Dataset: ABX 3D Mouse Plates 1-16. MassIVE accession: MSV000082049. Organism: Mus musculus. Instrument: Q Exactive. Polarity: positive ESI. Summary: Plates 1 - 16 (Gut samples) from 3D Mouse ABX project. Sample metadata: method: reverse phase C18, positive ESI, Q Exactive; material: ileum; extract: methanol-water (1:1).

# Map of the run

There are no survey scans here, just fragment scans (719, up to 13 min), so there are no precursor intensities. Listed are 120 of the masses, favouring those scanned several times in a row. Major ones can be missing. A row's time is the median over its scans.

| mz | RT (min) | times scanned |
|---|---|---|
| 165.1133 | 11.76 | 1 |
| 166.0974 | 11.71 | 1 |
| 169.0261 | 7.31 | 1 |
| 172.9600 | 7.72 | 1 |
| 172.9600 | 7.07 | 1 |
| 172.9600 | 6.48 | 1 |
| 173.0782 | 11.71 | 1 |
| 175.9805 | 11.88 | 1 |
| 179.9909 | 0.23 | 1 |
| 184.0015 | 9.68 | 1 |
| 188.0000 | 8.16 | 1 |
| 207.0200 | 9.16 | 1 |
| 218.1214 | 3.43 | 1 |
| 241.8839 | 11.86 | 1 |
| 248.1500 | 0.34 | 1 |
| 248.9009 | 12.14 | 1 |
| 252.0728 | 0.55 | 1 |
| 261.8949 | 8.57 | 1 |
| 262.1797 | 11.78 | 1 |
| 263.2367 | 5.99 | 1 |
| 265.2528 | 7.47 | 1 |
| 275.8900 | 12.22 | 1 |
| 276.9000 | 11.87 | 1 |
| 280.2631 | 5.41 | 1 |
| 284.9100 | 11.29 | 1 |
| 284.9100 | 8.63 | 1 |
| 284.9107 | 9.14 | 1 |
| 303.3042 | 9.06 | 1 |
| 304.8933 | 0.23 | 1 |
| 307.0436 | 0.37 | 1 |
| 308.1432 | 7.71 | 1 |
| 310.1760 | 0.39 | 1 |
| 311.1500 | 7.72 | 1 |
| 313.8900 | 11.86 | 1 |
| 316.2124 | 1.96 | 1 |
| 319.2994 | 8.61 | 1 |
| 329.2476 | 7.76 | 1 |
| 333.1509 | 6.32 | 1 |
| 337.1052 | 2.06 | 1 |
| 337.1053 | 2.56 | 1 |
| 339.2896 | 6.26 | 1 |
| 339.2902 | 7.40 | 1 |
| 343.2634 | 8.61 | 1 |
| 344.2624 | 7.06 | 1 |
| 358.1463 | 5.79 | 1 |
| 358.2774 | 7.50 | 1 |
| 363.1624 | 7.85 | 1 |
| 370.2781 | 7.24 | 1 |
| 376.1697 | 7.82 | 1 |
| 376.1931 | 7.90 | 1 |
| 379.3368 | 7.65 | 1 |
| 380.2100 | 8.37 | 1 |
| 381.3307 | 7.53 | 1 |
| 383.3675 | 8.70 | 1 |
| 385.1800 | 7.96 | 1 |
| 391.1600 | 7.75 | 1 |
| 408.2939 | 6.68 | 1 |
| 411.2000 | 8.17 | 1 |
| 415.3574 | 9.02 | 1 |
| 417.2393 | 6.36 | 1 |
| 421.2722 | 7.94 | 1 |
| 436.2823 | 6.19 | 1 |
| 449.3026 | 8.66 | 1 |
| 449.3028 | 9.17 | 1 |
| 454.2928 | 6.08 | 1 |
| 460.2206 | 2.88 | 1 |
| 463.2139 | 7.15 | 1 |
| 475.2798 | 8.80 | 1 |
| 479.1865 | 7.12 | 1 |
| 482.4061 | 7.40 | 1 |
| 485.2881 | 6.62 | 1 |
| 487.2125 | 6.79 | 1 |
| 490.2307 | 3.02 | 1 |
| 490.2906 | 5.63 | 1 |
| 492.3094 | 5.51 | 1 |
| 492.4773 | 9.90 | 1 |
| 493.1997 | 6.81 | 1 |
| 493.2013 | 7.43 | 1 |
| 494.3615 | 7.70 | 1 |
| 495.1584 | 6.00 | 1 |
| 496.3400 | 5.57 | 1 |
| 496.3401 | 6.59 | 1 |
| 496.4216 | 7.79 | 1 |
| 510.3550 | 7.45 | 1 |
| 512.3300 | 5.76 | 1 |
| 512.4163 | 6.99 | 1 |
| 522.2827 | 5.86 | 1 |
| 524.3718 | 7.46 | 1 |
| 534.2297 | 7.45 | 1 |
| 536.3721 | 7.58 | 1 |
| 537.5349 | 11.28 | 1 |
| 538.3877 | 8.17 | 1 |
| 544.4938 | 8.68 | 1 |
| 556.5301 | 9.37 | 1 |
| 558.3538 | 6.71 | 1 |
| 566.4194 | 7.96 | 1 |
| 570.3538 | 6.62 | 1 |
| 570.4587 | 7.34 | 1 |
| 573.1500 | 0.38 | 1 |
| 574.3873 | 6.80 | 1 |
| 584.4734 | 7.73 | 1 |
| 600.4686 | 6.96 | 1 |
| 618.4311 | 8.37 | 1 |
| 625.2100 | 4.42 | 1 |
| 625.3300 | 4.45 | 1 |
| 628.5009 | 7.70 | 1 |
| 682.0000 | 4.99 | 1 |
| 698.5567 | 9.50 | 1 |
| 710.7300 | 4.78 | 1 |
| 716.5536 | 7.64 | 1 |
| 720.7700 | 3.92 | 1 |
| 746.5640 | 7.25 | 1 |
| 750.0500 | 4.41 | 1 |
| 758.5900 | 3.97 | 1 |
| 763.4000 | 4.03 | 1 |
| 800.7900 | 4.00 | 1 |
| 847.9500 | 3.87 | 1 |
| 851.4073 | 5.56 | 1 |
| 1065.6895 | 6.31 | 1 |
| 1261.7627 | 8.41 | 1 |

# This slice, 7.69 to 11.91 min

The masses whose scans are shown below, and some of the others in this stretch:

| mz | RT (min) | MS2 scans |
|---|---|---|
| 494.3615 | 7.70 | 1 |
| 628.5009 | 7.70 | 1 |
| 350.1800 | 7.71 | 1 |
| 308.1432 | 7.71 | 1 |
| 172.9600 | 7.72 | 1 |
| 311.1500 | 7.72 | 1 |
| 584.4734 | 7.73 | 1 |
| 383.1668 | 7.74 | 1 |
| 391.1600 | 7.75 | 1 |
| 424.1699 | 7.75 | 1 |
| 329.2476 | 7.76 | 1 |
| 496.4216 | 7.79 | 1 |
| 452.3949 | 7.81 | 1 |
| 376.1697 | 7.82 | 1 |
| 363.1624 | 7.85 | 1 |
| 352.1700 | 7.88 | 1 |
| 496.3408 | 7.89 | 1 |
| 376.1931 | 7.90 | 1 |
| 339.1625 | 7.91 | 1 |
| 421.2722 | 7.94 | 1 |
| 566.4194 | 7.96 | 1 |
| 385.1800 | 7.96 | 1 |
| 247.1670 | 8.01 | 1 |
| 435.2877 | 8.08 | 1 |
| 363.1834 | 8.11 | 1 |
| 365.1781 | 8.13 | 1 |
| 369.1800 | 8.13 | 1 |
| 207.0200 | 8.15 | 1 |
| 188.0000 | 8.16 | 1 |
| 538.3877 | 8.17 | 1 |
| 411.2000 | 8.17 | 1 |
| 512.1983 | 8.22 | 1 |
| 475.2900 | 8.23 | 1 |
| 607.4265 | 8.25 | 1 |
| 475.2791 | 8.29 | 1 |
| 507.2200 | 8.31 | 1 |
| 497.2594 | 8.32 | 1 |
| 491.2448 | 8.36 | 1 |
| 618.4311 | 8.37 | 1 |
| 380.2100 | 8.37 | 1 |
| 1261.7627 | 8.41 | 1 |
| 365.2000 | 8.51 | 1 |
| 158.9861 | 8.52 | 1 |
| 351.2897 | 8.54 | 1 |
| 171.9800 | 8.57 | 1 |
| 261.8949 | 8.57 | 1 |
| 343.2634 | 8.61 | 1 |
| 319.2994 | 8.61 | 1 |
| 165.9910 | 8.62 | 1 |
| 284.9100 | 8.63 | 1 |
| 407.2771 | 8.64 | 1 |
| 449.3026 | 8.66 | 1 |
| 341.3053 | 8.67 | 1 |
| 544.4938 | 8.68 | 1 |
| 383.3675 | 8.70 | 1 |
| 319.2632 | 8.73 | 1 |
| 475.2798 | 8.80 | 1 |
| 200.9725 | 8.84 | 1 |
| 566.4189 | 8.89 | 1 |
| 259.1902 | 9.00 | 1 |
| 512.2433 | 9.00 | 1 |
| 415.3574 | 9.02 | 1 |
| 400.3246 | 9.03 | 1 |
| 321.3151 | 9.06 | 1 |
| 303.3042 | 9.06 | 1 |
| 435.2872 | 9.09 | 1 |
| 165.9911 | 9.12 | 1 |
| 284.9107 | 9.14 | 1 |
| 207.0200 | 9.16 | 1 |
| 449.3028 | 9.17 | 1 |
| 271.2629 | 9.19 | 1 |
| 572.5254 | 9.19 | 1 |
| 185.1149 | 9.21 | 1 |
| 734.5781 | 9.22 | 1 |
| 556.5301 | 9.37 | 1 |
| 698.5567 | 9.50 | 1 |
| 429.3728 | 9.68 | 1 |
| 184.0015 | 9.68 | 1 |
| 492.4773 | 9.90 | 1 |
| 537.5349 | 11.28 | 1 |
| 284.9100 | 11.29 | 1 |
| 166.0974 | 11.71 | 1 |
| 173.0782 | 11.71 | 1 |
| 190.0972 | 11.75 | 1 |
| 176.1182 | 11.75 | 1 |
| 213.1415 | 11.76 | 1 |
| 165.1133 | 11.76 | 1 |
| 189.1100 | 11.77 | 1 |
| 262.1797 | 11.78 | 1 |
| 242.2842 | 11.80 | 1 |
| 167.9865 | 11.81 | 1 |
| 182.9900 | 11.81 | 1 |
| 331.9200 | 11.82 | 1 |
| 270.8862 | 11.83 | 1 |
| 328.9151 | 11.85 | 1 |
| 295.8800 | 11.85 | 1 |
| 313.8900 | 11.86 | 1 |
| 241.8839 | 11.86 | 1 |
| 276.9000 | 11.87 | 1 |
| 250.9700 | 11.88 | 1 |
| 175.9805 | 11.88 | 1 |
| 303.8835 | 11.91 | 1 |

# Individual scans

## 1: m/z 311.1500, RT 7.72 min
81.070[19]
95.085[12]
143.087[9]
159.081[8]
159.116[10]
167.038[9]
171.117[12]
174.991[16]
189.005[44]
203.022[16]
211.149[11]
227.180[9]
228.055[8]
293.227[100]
By mass alone: 171.117 C13H15+, 159.116 C12H15+, 95.085 C7H11+, 81.070 C6H9+.

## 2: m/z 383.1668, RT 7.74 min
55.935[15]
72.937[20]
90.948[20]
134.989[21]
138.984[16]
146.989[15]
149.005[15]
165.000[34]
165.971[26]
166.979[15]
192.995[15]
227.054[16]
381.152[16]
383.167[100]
Likely iron adduct ion: FeC14H35N2O4S+.

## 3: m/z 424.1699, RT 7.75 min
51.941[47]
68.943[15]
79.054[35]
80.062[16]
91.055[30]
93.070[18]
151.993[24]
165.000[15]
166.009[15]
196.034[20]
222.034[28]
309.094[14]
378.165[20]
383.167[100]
Precursor loses CH2O2 to 378.165. By mass alone: 93.070 C7H9+, 91.055 C7H7+, 79.054 C6H7+. Possible markers: 91.055 (benzyl or tropylium).

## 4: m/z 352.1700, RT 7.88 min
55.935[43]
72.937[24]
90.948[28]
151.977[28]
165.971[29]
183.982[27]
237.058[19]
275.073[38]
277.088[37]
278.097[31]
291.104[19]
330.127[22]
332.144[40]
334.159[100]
Likely iron adduct ion: FeC18H32O3+.

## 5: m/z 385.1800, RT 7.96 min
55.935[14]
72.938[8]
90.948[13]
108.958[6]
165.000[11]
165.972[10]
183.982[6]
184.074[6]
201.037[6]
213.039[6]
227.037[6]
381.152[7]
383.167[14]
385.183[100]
Unassigned.

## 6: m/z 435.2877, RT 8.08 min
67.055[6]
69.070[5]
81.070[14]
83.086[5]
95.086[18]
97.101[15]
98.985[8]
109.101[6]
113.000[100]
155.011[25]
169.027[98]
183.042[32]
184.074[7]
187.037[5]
C22H44O6P+; most likely C22H43O6P as [M+H]+. No structure assigned.
Assigned peaks: 67.055 = C5H7+ | 69.070 = C5H9+ | 81.070 = C6H9+ | 83.086 = C6H11+ | 95.086 = C7H11+ | 97.101 = C7H13+ | 98.985 = H4O4P+ | 109.101 = C8H13+ | 113.000 = CH6O4P+ | 155.011 = C3H8O5P+ | 169.027 = C4H10O5P+ | 183.042 = C5H12O5P+ | 187.037 = C4H12O6P+
Possible structures for C22H43O6P [M+H]+ (probability): CCCCCCCCC=CCCCCCCC=COCC(O)COP(=O)(O)OC (in silico), p=0.15 | other, p=0.85

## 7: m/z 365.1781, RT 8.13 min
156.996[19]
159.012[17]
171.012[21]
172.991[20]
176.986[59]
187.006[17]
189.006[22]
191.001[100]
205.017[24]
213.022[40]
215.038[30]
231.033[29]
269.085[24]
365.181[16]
Likely calcium adduct ion: CaC14H33N2O4S+.

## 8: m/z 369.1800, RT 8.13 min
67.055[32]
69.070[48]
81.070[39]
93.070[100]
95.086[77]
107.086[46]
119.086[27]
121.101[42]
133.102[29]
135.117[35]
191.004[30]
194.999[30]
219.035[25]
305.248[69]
By mass alone: 135.117 C10H15+, 133.102 C10H13+, 121.101 C9H13+, 119.086 C9H11+, 107.086 C8H11+, 95.086 C7H11+, 93.070 C7H9+, 81.070 C6H9+, 69.070 C5H9+, 67.055 C5H7+.

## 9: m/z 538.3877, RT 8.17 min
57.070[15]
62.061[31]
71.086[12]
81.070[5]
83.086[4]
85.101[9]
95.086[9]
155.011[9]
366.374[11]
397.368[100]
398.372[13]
Level 3: LPE 22:0 | C27H56NO7P | [M+H]+.
Assigned peaks: 57.070 = C4H9+ | 62.061 = C2H8NO+ | 71.086 = C5H11+ | 81.070 = C6H9+ | 83.086 = C6H11+ | 85.101 = C6H13+ | 95.086 = C7H11+ | 155.011 = C3H8O5P+ | 366.374 = C24H48NO+ | 397.368 = C25H49O3+

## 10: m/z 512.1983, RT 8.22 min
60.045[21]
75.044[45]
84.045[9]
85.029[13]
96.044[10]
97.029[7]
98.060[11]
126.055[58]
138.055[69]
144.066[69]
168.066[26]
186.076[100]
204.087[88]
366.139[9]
[M+H-H2O]+ of C20H35NO15; probably Glycan Le-A Trisaccharide, CC(=O)NC1C(O)OC(CO)C(OC2OC(C)C(O)C(O)C2O)C1OC1OC(CO)C(O)C(O)C1O or a near isomer. Class: Organooxygen compounds.
Assigned peaks: 60.045 = C2H6NO+ | 75.044 = C3H7O2+ | 84.045 = C4H6NO+ | 85.029 = C4H5O2+ | 96.044 = C5H6NO+ | 97.029 = C5H5O2+ | 98.060 = C5H8NO+ | 126.055 = C6H8NO2+ | 138.055 = C7H8NO2+ | 144.066 = C6H10NO3+ | 168.066 = C8H10NO3+ | 186.076 = C8H12NO4+ | 204.087 = C8H14NO5+ | 366.139 = C14H24NO10+

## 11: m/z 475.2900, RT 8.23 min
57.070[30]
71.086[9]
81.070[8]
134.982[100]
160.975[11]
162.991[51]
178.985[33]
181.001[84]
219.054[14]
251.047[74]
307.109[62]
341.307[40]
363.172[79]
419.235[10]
By mass alone: 81.070 C6H9+, 71.086 C5H11+, 57.070 C4H9+.

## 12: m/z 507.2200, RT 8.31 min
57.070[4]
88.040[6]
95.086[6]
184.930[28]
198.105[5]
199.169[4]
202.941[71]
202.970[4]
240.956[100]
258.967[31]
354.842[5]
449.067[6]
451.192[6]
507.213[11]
By mass alone: 95.086 C7H11+, 88.040 C3H6NO2+.

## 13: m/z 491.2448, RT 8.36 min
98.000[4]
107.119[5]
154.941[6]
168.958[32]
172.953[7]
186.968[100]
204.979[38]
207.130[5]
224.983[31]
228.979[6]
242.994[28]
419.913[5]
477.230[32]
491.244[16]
Candidate ion formulas, none certain: C25H40NaO6S+, score 0.09.

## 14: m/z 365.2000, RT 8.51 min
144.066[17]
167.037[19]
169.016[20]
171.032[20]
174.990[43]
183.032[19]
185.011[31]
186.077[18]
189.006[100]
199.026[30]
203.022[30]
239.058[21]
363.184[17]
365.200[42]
Likely metal adduct ion. A better scan would help confirm this.

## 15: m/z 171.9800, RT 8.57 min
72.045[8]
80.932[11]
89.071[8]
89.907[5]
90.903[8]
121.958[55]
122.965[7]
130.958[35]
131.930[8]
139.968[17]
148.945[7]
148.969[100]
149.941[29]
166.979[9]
Likely inorganic or metal-containing ion.

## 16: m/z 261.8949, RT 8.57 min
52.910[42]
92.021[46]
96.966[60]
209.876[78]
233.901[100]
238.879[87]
Likely inorganic or metal-containing ion.

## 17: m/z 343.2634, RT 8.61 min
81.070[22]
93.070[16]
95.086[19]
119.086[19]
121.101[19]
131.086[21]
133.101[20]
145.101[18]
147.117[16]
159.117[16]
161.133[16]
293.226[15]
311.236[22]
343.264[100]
The ion is C23H35O2+. Class: Fatty Acyls.
Assigned peaks: 81.070 = C6H9+ | 93.070 = C7H9+ | 95.086 = C7H11+ | 119.086 = C9H11+ | 121.101 = C9H13+ | 131.086 = C10H11+ | 133.101 = C10H13+ | 145.101 = C11H13+ | 147.117 = C11H15+ | 159.117 = C12H15+ | 161.133 = C12H17+ | 293.226 = C22H29+ | 311.236 = C22H31O+ | 343.264 = C23H35O2+ (precursor)

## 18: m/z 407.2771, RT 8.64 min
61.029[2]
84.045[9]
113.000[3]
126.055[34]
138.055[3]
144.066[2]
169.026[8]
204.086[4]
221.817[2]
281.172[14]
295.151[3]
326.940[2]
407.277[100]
Tentative composition C22H40NaO5+. This ion alone may not settle the call.

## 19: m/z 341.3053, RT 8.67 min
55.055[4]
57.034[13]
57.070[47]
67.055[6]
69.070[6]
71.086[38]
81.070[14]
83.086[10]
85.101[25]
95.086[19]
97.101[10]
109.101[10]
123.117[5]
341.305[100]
The ion is C21H41O3+. Class: Glycerolipids.
Assigned peaks: 55.055 = C4H7+ | 57.034 = C3H5O+ | 57.070 = C4H9+ | 67.055 = C5H7+ | 69.070 = C5H9+ | 71.086 = C5H11+ | 81.070 = C6H9+ | 83.086 = C6H11+ | 85.101 = C6H13+ | 95.086 = C7H11+ | 97.101 = C7H13+ | 109.101 = C8H13+ | 123.117 = C9H15+ | 341.305 = C21H41O3+ (precursor)

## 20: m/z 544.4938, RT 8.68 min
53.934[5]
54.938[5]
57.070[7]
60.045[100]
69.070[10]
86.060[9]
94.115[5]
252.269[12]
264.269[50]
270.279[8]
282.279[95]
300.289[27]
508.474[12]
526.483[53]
A weak lead: Cer 32:0;O4, C32H65NO5, [M+H]+.
Assigned peaks: 57.070 = C4H9+ | 60.045 = C2H6NO+ | 69.070 = C5H9+ | 86.060 = C4H8NO+ | 252.269 = C17H34N+ | 264.269 = C18H34N+ | 270.279 = C17H36NO+ | 282.279 = C18H36NO+ | 300.289 = C18H38NO2+ | 508.474 = C32H62NO3+ | 526.483 = C32H64NO4+

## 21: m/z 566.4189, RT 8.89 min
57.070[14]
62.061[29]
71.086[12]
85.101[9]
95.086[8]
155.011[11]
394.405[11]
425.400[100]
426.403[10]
Level 3: LPE 24:0 | C29H60NO7P | [M+H]+. Branching and the place of the chain on the backbone are not determined.
Assigned peaks: 57.070 = C4H9+ | 62.061 = C2H8NO+ | 71.086 = C5H11+ | 85.101 = C6H13+ | 95.086 = C7H11+ | 155.011 = C3H8O5P+ | 394.405 = C26H52NO+ | 425.400 = C27H53O3+

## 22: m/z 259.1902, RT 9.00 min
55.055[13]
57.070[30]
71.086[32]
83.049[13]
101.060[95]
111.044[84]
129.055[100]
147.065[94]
[M+H]+ of C14H26O4; probably Mono(2-ethylhexyl) adipate, CCCCC(CC)COC(=O)CCCCC(=O)O or a near isomer. Class: Fatty Acyls.
Assigned peaks: 55.055 = C4H7+ | 57.070 = C4H9+ | 71.086 = C5H11+ | 83.049 = C5H7O+ | 101.060 = C5H9O2+ | 111.044 = C6H7O2+ | 129.055 = C6H9O3+ | 147.065 = C6H11O4+
Possible structures for C14H26O4 [M+H]+ (probability): Mono(2-ethylhexyl) adipate, CCCCC(CC)COC(=O)CCCCC(=O)O, p=0.40 | Diisobutyl adipate, CC(C)COC(=O)CCCCC(=O)OCC(C)C, p=0.04 | other, p=0.56

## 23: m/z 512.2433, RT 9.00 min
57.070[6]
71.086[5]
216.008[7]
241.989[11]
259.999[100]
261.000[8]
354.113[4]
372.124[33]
Candidate ion formulas, none certain: C24H38N3O7S+, score 0.20. By mass alone: 57.070 C4H9+.

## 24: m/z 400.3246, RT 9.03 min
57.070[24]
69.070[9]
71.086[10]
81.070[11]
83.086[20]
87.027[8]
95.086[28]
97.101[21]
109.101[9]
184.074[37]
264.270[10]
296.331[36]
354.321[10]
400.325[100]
Precursor loses CH2O2 to 354.321. By mass alone: 109.101 C8H13+, 97.101 C7H13+, 95.086 C7H11+, 83.086 C6H11+, 81.070 C6H9+, 71.086 C5H11+, 69.070 C5H9+, 57.070 C4H9+.

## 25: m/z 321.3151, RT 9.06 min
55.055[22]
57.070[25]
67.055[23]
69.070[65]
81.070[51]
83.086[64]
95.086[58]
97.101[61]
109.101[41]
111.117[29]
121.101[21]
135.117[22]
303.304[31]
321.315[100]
The ion is C22H41O+. Class: Fatty Acyls.
Assigned peaks: 55.055 = C4H7+ | 57.070 = C4H9+ | 67.055 = C5H7+ | 69.070 = C5H9+ | 81.070 = C6H9+ | 83.086 = C6H11+ | 95.086 = C7H11+ | 97.101 = C7H13+ | 109.101 = C8H13+ | 111.117 = C8H15+ | 121.101 = C9H13+ | 135.117 = C10H15+ | 303.304 = C22H39+ | 321.315 = C22H41O+ (precursor)

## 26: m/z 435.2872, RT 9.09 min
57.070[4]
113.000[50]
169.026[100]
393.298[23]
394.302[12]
C22H44O6P+; most likely C22H43O6P as [M+H]+. No structure assigned. A better scan would help confirm this.
Assigned peaks: 57.070 = C4H9+ | 113.000 = CH6O4P+ | 169.026 = C4H10O5P+
Possible structures for C22H43O6P [M+H]+ (probability): CCCCCCCCC=CCCCCCCC=COCC(O)COP(=O)(O)OC (in silico), p=0.13 | other, p=0.87

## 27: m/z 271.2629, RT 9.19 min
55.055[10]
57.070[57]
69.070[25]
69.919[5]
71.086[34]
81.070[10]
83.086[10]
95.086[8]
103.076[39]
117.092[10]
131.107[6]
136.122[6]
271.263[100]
C17H35O2+; most likely C17H34O2 as [M+H]+. No structure assigned. Class: Fatty Acyls.
Assigned peaks: 55.055 = C4H7+ | 57.070 = C4H9+ | 69.070 = C5H9+ | 71.086 = C5H11+ | 81.070 = C6H9+ | 83.086 = C6H11+ | 95.086 = C7H11+ | 103.076 = C5H11O2+ | 117.092 = C6H13O2+ | 131.107 = C7H15O2+ | 271.263 = C17H35O2+ (precursor)

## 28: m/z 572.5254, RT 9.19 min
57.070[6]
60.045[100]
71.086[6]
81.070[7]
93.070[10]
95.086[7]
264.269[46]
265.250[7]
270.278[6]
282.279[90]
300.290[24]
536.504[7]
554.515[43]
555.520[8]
C34H70NO5+; most likely C34H69NO5 as [M+H]+. No structure assigned. Class: Sphingolipids.
Assigned peaks: 57.070 = C4H9+ | 60.045 = C2H6NO+ | 71.086 = C5H11+ | 81.070 = C6H9+ | 93.070 = C7H9+ | 95.086 = C7H11+ | 264.269 = C18H34N+ | 270.278 = C17H36NO+ | 282.279 = C18H36NO+ | 300.290 = C18H38NO2+ | 536.504 = C34H66NO3+ | 554.515 = C34H68NO4+

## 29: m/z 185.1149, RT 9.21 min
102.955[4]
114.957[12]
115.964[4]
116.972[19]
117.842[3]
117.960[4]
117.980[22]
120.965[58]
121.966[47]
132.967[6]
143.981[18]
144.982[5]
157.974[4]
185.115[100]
Likely inorganic or metal-containing ion.

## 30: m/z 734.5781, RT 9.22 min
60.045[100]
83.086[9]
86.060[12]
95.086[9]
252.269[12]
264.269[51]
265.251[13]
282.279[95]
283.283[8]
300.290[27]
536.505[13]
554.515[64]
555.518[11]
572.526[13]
C40H80NO10+; most likely C40H79NO10 as [M+H]+. No structure assigned.
Assigned peaks: 60.045 = C2H6NO+ | 83.086 = C6H11+ | 86.060 = C4H8NO+ | 95.086 = C7H11+ | 252.269 = C17H34N+ | 264.269 = C18H34N+ | 282.279 = C18H36NO+ | 300.290 = C18H38NO2+ | 536.505 = C34H66NO3+ | 554.515 = C34H68NO4+ | 572.526 = C34H70NO5+

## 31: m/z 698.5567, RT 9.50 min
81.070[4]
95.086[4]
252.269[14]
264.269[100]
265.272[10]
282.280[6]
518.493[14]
[M+H]+ of HexCer 18:1;O2/16:1, C40H75NO8 (rule-based lipid annotation).
Assigned peaks: 81.070 = C6H9+ | 95.086 = C7H11+ | 252.269 = C17H34N+ | 264.269 = C18H34N+ | 282.280 = C18H36NO+ | 518.493 = C34H64NO2+

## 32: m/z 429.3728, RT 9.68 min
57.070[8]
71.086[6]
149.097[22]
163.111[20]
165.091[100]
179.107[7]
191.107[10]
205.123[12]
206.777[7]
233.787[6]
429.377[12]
The ion is C29H49O2+. Class: Prenol lipids.
Assigned peaks: 57.070 = C4H9+ | 71.086 = C5H11+ | 149.097 = C10H13O+ | 163.111 = C11H15O+ | 165.091 = C10H13O2+ | 179.107 = C11H15O2+ | 191.107 = C12H15O2+ | 205.123 = C13H17O2+ | 429.377 = C29H49O2+ (precursor)

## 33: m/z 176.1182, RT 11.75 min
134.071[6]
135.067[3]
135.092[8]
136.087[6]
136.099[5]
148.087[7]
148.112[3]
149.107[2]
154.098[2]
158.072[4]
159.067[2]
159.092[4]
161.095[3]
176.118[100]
The ion is C10H14N3+.
Assigned peaks: 134.071 = C7H8N3+ | 135.092 = C8H11N2+ | 136.087 = C7H10N3+ | 136.099 = C8H12N2+• | 148.087 = C8H10N3+ | 149.107 = C9H13N2+ | 159.092 = C10H11N2+ | 161.095 = C9H11N3+• | 176.118 = C10H14N3+ (precursor)

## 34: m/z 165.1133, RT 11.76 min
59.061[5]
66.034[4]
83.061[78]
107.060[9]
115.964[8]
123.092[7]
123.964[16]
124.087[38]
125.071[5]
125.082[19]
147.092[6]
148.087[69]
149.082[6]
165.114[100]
The ion is C8H13N4+.
Assigned peaks: 59.061 = C2H7N2+ | 66.034 = C4H4N+ | 83.061 = C4H7N2+ | 107.060 = C6H7N2+ | 123.092 = C7H11N2+ | 124.087 = C6H10N3+ | 125.082 = C5H9N4+ | 148.087 = C8H10N3+ | 149.082 = C7H9N4+ | 165.114 = C8H13N4+ (precursor)

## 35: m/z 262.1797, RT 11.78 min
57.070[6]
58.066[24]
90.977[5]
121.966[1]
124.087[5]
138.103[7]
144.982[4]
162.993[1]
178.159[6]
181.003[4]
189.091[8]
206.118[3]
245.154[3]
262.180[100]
The ion is C16H24NO2+.
Assigned peaks: 57.070 = C4H9+ | 58.066 = C3H8N+ | 178.159 = C12H20N+ | 189.091 = C12H13O2+ | 206.118 = C12H16NO2+ | 245.154 = C16H21O2+ | 262.180 = C16H24NO2+ (precursor)

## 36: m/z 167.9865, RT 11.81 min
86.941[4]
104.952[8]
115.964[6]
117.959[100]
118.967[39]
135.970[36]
Likely inorganic or metal-containing ion.

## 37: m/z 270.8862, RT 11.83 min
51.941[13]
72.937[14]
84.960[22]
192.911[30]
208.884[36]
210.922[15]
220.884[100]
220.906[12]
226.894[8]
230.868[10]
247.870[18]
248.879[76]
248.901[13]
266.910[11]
Likely inorganic or metal-containing ion.

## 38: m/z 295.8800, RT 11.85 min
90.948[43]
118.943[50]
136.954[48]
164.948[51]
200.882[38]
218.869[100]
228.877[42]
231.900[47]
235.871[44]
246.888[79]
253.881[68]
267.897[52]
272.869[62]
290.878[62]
Likely inorganic or metal-containing ion.

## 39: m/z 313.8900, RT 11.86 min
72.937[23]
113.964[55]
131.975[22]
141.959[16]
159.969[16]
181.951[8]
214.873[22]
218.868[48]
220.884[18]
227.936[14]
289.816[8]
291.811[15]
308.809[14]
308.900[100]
Likely inorganic or metal-containing ion.

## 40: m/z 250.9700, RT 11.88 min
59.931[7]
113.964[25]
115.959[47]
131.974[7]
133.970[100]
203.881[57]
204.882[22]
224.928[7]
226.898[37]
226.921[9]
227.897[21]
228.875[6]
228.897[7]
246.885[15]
Likely inorganic or metal-containing ion.

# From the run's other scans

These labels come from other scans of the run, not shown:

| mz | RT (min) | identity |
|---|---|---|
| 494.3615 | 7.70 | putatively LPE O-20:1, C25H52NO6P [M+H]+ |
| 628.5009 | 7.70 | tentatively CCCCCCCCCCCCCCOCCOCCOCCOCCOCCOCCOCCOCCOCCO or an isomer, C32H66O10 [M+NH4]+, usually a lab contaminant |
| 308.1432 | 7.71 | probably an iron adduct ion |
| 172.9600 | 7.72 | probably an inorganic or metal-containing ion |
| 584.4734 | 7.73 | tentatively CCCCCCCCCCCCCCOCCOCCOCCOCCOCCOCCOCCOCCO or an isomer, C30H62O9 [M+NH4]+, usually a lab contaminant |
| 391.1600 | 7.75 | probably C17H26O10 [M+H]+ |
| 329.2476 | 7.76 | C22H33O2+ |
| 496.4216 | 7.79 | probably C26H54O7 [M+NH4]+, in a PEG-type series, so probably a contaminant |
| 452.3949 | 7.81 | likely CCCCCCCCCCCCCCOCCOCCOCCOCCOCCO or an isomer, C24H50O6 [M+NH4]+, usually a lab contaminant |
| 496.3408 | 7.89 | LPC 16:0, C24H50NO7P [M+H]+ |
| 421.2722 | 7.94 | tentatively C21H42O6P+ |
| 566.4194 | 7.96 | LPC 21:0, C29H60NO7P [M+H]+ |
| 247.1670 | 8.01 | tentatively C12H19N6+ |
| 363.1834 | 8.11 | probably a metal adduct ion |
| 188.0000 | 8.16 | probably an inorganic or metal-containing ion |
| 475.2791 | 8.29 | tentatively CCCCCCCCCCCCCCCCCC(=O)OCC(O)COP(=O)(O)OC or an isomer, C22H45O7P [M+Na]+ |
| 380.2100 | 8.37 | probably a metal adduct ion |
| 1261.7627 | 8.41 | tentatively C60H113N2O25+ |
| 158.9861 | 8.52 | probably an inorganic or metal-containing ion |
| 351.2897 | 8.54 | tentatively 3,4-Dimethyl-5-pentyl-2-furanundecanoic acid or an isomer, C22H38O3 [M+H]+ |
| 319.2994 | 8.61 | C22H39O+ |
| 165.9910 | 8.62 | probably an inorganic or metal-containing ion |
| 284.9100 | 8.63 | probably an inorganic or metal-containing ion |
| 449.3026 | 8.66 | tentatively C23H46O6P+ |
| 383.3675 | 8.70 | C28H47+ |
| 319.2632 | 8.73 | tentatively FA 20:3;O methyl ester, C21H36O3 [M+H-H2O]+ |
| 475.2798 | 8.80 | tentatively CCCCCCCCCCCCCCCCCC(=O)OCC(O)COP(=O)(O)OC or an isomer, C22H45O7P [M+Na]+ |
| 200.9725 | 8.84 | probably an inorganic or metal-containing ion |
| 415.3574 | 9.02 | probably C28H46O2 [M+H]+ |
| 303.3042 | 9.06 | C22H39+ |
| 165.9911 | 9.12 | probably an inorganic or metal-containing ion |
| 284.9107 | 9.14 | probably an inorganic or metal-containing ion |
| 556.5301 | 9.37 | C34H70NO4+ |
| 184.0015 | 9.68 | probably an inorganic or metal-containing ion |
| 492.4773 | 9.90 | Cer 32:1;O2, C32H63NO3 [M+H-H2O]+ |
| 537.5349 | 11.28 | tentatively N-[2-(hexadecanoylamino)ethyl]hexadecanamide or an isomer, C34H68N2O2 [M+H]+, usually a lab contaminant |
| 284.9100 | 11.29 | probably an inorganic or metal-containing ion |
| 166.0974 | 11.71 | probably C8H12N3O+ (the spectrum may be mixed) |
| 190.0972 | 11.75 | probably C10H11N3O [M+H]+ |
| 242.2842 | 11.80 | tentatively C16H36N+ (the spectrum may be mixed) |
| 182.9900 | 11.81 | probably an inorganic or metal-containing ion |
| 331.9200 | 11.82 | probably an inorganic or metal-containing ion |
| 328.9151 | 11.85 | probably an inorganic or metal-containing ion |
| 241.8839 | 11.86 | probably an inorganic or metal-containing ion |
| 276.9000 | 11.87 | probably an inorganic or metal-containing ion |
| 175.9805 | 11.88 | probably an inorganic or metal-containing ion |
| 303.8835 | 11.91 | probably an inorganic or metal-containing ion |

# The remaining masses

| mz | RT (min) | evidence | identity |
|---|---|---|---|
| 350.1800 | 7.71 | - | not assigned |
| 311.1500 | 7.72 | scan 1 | not assigned |
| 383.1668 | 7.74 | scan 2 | probably an iron adduct ion |
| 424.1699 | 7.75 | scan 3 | not assigned |
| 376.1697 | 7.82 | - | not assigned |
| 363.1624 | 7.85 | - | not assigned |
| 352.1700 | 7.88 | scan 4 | probably an iron adduct ion |
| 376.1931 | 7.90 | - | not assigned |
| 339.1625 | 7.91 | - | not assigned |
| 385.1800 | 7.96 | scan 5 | not assigned |
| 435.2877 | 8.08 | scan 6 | probably C22H43O6P [M+H]+ |
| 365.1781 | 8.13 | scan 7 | probably a calcium adduct ion |
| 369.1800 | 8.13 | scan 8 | not assigned |
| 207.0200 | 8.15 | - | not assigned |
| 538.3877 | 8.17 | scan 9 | LPE 22:0, C27H56NO7P [M+H]+ |
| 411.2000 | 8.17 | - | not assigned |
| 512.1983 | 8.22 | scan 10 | likely Glycan Le-A Trisaccharide or an isomer, C20H35NO15 [M+H-H2O]+ |
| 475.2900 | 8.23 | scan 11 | not assigned |
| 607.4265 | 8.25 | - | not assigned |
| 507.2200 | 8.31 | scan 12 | not assigned |
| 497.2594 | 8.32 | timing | probably [M+2Na-H]+ of the molecule that gives 475.2791 (tentatively CCCCCCCCCCCCCCCCCC(=O)OCC(O)COP(=O)(O)OC or an isomer) |
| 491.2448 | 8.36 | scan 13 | not assigned |
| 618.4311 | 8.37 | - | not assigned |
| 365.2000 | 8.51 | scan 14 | probably a metal adduct ion |
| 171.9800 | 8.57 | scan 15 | probably an inorganic or metal-containing ion |
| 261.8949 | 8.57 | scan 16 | probably an inorganic or metal-containing ion |
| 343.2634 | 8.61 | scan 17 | C23H35O2+ |
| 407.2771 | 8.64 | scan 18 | tentatively C22H40NaO5+ |
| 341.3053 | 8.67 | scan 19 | C21H41O3+ |
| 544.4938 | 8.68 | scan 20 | tentatively Cer 32:0;O4, C32H65NO5 [M+H]+ |
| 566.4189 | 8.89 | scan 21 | LPE 24:0, C29H60NO7P [M+H]+ |
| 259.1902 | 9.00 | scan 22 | likely Mono(2-ethylhexyl) adipate or an isomer, C14H26O4 [M+H]+, usually a lab contaminant |
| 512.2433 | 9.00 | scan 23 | not assigned |
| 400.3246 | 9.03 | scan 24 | not assigned |
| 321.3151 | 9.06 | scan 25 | C22H41O+ |
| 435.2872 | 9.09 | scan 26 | probably C22H43O6P [M+H]+ |
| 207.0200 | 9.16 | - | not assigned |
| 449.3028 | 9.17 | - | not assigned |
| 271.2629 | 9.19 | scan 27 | probably C17H34O2 [M+H]+ |
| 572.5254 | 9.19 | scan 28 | probably C34H69NO5 [M+H]+ |
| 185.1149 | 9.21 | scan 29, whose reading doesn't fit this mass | not assigned |
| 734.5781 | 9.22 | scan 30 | probably C40H79NO10 [M+H]+ |
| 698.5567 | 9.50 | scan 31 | HexCer 18:1;O2/16:1, C40H75NO8 [M+H]+ |
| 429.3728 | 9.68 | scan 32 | C29H49O2+ |
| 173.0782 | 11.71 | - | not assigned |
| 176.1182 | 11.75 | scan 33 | C10H14N3+ |
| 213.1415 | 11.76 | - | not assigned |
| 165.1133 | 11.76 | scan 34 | C8H13N4+ |
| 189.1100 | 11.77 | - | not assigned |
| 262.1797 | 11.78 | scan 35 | C16H24NO2+ |
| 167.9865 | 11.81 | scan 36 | probably an inorganic or metal-containing ion |
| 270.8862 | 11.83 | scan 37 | probably an inorganic or metal-containing ion |
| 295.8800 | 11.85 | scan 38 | probably an inorganic or metal-containing ion |
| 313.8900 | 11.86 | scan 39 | probably an inorganic or metal-containing ion |
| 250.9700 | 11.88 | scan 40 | probably an inorganic or metal-containing ion |

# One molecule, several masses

- At 8.29 min, 2 masses probably come from one molecule, tentatively CCCCCCCCCCCCCCCCCC(=O)OCC(O)COP(=O)(O)OC or an isomer (C22H45O7P): 475.2791 [M+Na]+ and 497.2594 [M+2Na-H]+.